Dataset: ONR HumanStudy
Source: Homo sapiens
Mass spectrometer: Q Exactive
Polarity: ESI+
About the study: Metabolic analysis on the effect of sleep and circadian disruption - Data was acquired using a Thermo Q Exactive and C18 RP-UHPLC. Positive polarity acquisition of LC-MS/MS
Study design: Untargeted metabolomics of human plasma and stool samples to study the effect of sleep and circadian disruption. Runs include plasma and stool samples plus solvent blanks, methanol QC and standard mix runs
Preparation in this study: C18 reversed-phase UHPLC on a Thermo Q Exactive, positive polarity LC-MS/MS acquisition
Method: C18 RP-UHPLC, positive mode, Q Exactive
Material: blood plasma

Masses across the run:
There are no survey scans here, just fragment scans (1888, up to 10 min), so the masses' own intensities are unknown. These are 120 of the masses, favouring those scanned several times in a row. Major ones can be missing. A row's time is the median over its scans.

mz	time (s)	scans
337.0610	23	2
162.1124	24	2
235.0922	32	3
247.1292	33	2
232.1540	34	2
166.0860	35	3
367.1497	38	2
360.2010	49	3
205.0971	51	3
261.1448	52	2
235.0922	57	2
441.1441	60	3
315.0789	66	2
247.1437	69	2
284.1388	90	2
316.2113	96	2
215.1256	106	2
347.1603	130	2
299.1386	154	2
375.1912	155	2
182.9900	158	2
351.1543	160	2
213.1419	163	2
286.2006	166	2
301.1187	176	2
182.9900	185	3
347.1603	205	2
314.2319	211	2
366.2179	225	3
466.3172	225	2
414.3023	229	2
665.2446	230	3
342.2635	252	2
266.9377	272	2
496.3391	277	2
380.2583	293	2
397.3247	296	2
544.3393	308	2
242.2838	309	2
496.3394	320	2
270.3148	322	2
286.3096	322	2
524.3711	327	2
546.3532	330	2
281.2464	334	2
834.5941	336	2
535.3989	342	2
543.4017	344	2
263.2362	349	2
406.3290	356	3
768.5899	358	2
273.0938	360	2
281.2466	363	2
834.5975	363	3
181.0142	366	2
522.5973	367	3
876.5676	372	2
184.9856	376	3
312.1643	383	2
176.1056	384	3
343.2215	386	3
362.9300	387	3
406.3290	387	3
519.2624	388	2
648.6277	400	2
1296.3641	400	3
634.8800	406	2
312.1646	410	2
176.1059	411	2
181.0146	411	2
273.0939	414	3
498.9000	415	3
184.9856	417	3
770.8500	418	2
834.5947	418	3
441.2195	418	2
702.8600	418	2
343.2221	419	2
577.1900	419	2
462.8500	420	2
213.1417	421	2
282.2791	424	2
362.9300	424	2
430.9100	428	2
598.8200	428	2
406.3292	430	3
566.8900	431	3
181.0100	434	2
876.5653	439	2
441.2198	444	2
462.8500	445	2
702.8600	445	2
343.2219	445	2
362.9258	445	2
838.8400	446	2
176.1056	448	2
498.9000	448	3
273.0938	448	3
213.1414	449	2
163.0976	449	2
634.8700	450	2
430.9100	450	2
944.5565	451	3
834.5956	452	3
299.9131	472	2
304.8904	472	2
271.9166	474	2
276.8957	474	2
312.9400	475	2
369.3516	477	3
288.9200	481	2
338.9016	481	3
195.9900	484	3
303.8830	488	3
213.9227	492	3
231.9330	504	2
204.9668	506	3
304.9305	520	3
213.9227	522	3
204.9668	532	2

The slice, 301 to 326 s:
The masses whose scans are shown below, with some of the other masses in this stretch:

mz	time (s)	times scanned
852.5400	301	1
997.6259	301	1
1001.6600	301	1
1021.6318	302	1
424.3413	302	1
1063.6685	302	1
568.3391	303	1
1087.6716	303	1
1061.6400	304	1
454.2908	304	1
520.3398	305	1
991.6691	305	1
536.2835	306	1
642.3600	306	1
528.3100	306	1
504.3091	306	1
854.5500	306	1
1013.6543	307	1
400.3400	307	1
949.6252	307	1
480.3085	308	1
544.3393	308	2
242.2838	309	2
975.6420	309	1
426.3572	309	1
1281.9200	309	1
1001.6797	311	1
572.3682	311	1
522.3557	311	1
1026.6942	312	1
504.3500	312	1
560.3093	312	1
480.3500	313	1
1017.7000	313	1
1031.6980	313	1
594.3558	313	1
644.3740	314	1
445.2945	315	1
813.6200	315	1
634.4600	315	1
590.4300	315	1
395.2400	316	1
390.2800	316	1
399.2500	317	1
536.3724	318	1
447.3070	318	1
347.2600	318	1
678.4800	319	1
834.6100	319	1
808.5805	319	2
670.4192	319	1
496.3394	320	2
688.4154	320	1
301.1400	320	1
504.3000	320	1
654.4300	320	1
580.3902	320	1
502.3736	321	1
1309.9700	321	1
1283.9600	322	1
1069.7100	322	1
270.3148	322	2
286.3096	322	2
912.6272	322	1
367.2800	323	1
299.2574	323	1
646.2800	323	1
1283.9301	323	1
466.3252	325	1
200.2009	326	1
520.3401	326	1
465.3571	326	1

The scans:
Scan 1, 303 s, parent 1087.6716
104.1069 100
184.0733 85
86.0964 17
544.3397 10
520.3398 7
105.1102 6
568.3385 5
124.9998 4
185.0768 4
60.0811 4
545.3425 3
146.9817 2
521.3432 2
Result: Ion formula probably C56H101N2O14P2+. Confidence 0.59.
Assigned peaks: m/z 86.0964 C5H12N+; m/z 104.1069 C5H14NO+; m/z 124.9998 C2H6O4P+; m/z 184.0733 C5H15NO4P+

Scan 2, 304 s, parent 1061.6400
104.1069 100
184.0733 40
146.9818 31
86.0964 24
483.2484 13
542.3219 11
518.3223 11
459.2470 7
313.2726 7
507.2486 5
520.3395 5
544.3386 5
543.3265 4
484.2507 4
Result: Fragments with one fitting formula: 104.1069 C5H14NO+, 86.0964 C5H12N+.

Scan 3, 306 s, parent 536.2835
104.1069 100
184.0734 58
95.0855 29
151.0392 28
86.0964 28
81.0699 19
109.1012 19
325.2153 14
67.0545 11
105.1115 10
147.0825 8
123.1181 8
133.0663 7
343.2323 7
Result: Fragments with one fitting formula: 109.1012 C8H13+, 104.1069 C5H14NO+, 95.0855 C7H11+, 86.0964 C5H12N+, 81.0699 C6H9+, 67.0545 C5H7+.

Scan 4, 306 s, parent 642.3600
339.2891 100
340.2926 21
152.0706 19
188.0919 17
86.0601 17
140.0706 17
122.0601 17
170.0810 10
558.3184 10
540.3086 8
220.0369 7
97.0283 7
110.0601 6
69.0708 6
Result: Fragments with one fitting formula: 86.0601 C4H8NO+, 69.0708 C5H9+.

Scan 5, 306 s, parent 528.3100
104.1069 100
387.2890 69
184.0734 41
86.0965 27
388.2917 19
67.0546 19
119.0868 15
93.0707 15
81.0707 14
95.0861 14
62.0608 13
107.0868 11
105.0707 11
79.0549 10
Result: Ion formula probably C27H47NO7P+. Confidence 0.65.
Assigned peaks: m/z 62.0608 C2H8NO+; m/z 67.0546 C5H7+; m/z 79.0549 C6H7+; m/z 81.0707 C6H9+; m/z 86.0965 C5H12N+; m/z 93.0707 C7H9+; m/z 95.0861 C7H11+; m/z 104.1069 C5H14NO+; m/z 105.0707 C8H9+; m/z 184.0734 C5H15NO4P+; m/z 387.2890 C25H39O3+

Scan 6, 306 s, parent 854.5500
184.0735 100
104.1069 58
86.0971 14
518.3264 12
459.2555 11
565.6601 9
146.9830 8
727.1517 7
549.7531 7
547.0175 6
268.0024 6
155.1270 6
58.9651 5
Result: Fragments with one fitting formula: 104.1069 C5H14NO+, 86.0971 C5H12N+.

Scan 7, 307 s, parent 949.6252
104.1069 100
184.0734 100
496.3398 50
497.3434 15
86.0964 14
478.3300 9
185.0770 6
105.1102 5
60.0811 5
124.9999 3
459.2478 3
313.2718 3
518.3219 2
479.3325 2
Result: Fragments with one fitting formula: 104.1069 C5H14NO+, 86.0964 C5H12N+, 60.0811 C3H10N+.

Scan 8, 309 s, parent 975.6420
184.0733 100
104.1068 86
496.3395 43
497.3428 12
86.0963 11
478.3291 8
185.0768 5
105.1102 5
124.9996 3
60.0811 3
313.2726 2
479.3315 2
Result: Fragments with one fitting formula: 104.1068 C5H14NO+, 86.0963 C5H12N+.

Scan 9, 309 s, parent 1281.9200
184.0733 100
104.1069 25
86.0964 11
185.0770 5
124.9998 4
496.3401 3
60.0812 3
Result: Fragments with one fitting formula: 104.1069 C5H14NO+, 86.0964 C5H12N+.

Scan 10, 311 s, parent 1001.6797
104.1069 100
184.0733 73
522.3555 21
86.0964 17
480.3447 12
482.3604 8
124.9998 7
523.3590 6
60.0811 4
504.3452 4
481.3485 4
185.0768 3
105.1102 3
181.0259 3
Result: Fragments with one fitting formula: 104.1069 C5H14NO+, 86.0964 C5H12N+.

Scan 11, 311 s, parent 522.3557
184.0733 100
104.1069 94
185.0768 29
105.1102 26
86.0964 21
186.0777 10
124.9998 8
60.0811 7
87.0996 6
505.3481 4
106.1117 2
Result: lysophosphatidylcholine; LPC 18:1; C26H52NO7P; [M+H]+. The chain is known only by its carbons and double bonds.
Assigned peaks: m/z 60.0811 C3H10N+; m/z 86.0964 C5H12N+; m/z 104.1069 C5H14NO+; m/z 124.9998 C2H6O4P+; m/z 184.0733 C5H15NO4P+

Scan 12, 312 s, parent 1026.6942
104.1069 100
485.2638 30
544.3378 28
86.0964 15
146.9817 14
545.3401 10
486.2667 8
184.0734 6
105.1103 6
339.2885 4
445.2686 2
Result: Fragments with one fitting formula: 104.1069 C5H14NO+, 86.0964 C5H12N+.

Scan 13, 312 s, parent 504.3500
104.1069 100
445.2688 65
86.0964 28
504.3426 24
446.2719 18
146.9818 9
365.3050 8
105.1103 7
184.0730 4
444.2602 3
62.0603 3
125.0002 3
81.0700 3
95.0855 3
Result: Ion formula probably C26H50NO8+. A better scan would help confirm this. Confidence 0.55.
Assigned peaks: m/z 365.3050 C23H41O3+

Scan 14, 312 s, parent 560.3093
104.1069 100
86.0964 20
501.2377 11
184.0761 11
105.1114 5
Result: Comes out with scan 11, and together they fit one molecule, C26H52NO7P, as [M+H]+ there and [M+K]+ here. Probably LPC 18:1, C26H52NO7P, as [M+K]+. Confidence 0.88.
Assigned peaks: m/z 86.0964 C5H12N+; m/z 104.1069 C5H14NO+; m/z 184.0761 C12H10NO+; m/z 501.2377 C23H43KO7P+ (loss of C3H9N)

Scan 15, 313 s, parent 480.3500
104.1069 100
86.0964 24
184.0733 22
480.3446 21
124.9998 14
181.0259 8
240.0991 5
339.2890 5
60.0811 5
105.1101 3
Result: Fragments with one fitting formula: 104.1069 C5H14NO+, 86.0964 C5H12N+.

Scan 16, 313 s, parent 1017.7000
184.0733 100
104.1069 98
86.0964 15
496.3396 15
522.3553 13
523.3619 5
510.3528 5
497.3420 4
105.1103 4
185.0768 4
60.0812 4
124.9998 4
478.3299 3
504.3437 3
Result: Fragments with one fitting formula: 104.1069 C5H14NO+, 86.0964 C5H12N+.

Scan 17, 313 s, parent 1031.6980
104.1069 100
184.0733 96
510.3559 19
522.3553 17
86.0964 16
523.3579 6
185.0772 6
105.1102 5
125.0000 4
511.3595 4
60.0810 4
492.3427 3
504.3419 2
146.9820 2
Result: Fragments with one fitting formula: 104.1069 C5H14NO+, 86.0964 C5H12N+.

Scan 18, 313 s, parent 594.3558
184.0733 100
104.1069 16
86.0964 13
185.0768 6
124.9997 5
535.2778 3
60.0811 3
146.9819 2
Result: Ion formula probably C30H54NNaO7P+. Another ion of the same compound would help confirm this. Confidence 0.82.
Assigned peaks: m/z 86.0964 C5H12N+; m/z 104.1069 C5H14NO+

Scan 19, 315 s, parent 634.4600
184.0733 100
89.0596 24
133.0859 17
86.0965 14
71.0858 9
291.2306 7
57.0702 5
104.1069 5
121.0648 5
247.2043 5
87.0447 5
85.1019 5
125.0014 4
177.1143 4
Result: Fragments with one fitting formula: 104.1069 C5H14NO+, 89.0596 C4H9O2+, 86.0965 C5H12N+, 71.0858 C5H11+, 57.0702 C4H9+.

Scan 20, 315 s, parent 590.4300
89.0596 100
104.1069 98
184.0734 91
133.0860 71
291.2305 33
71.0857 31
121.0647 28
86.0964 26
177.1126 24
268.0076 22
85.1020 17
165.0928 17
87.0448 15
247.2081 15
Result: Fragments with one fitting formula: 104.1069 C5H14NO+, 89.0596 C4H9O2+, 87.0448 C4H7O2+, 86.0964 C5H12N+, 85.1020 C6H13+, 71.0857 C5H11+.

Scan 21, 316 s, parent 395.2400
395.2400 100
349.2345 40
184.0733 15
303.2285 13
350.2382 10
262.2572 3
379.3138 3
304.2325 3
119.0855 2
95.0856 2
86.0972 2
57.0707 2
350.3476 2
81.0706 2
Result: Mass differences fit CH2O2 to 349.2345. Fragments with one fitting formula: 119.0855 C9H11+, 95.0856 C7H11+, 86.0972 C5H12N+.

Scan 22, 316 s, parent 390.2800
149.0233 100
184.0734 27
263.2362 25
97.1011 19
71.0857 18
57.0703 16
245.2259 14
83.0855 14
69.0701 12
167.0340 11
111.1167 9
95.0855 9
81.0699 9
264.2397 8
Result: Fragments with one fitting formula: 111.1167 C8H15+, 97.1011 C7H13+, 95.0855 C7H11+, 83.0855 C6H11+, 81.0699 C6H9+, 71.0857 C5H11+, 69.0701 C5H9+, 57.0703 C4H9+.

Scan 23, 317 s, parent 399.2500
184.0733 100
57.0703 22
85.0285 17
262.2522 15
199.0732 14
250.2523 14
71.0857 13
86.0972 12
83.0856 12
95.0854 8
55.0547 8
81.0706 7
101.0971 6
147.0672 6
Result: Fragments with one fitting formula: 95.0854 C7H11+, 86.0972 C5H12N+, 85.0285 C4H5O2+, 83.0856 C6H11+, 81.0706 C6H9+, 71.0857 C5H11+, 57.0703 C4H9+, 55.0547 C4H7+.

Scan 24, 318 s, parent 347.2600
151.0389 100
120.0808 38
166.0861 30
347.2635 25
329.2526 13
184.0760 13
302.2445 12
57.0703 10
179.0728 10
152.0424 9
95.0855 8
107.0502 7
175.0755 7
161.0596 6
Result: Fragments with one fitting formula: 120.0808 C8H10N+, 95.0855 C7H11+, 57.0703 C4H9+.

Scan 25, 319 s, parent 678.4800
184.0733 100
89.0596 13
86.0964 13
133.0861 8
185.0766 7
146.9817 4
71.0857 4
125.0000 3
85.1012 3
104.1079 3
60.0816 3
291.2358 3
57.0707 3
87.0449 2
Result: Fragments with one fitting formula: 133.0861 C6H13O3+, 89.0596 C4H9O2+, 86.0964 C5H12N+.

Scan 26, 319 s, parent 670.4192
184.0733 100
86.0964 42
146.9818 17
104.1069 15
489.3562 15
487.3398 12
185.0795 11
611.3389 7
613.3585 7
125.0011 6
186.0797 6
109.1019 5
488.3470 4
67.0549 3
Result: Fragments with one fitting formula: 104.1069 C5H14NO+, 86.0964 C5H12N+.

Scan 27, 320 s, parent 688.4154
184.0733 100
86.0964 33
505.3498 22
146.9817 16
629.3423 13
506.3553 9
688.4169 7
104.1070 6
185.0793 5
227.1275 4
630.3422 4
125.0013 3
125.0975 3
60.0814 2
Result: Ion formula probably C33H64NNaO10P+. Confidence 0.65. Likely class: Glycerophospholipids.
Assigned peaks: m/z 86.0964 C5H12N+; m/z 104.1070 C5H14NO+; m/z 146.9817 C2H5NaO4P+; m/z 227.1275 C12H19O4+; m/z 629.3423 C30H55NaO10P+ (loss of C3H9N); m/z 688.4169 C33H64NNaO10P+ (precursor)

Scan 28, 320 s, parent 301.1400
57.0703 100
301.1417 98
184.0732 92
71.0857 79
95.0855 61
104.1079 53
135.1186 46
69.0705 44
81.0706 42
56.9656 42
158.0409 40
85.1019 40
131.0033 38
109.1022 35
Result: Fragments with one fitting formula: 104.1079 C5H14NO+, 95.0855 C7H11+, 85.1019 C6H13+, 81.0706 C6H9+, 71.0857 C5H11+, 69.0705 C5H9+, 57.0703 C4H9+. Tentative formulas, best first: C13H21N2O6+ 0.12.

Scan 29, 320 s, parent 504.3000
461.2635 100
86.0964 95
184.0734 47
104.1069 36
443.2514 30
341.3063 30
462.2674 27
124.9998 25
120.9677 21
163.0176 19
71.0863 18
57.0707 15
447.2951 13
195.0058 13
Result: Fragments with one fitting formula: 104.1069 C5H14NO+, 86.0964 C5H12N+, 71.0863 C5H11+, 57.0707 C4H9+.

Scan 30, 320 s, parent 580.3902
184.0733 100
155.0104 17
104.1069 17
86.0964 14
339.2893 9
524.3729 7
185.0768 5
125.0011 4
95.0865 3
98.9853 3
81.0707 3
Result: Fragments with one fitting formula: 104.1069 C5H14NO+, 86.0964 C5H12N+.

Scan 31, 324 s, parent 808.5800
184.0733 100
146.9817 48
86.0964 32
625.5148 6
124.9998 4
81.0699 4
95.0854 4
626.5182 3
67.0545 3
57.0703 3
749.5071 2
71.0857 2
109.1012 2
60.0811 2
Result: Ion formula probably C44H84NNaO8P+. Confidence 0.52.
Assigned peaks: m/z 81.0699 C6H9+; m/z 86.0964 C5H12N+; m/z 95.0854 C7H11+; m/z 146.9817 C2H5NaO4P+

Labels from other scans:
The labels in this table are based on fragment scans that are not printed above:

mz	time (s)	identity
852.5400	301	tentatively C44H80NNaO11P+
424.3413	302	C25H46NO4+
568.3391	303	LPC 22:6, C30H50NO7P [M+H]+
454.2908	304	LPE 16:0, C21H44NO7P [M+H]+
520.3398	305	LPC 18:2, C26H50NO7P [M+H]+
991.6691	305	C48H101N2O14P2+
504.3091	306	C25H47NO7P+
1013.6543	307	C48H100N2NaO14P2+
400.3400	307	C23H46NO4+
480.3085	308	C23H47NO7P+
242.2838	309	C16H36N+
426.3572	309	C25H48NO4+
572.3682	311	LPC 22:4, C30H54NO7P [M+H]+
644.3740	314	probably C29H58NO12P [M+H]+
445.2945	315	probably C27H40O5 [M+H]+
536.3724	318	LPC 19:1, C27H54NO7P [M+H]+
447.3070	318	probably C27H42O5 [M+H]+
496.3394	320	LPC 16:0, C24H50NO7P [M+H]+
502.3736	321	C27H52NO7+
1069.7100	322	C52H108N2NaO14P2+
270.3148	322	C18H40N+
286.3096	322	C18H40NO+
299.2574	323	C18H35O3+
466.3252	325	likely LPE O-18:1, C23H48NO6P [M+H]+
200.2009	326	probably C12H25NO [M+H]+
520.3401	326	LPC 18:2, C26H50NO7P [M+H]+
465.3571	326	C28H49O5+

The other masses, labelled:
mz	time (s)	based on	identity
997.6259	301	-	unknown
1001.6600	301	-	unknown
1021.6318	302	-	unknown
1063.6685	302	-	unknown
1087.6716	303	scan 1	tentatively C56H101N2O14P2+
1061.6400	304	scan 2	unknown
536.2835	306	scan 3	unknown
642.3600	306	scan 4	unknown
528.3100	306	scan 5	tentatively C27H47NO7P+
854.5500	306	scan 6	unknown
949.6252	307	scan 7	unknown
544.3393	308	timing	probably [M+Na]+ of the molecule that gives 522.3557 (LPC 18:1)
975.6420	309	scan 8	unknown
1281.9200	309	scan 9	unknown
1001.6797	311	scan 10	unknown
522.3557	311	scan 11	LPC 18:1, C26H52NO7P [M+H]+
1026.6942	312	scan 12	unknown
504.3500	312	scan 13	tentatively C26H50NO8+
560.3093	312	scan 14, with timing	probably [M+K]+ of the molecule that gives 522.3557 (LPC 18:1)
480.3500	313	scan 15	unknown
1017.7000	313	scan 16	unknown
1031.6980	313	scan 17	unknown
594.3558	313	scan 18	tentatively C30H54NNaO7P+
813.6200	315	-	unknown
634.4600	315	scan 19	unknown
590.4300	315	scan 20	unknown
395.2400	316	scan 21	unknown
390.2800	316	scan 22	unknown
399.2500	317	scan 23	unknown
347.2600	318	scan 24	unknown
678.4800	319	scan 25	unknown
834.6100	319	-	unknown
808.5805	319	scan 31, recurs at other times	tentatively C44H84NNaO8P+ (perhaps background, or a peak's tail)
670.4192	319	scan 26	unknown
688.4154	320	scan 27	tentatively C33H64NNaO10P+
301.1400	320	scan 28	unknown
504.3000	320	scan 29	unknown
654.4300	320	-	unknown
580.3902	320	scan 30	unknown
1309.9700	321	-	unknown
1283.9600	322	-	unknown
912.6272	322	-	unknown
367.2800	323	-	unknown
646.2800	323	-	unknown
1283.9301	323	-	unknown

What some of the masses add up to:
- At 311 s, 3 masses probably come from one molecule, LPC 18:1 (C26H52NO7P): 522.3557 [M+H]+, 544.3393 [M+Na]+ and 560.3093 [M+K]+.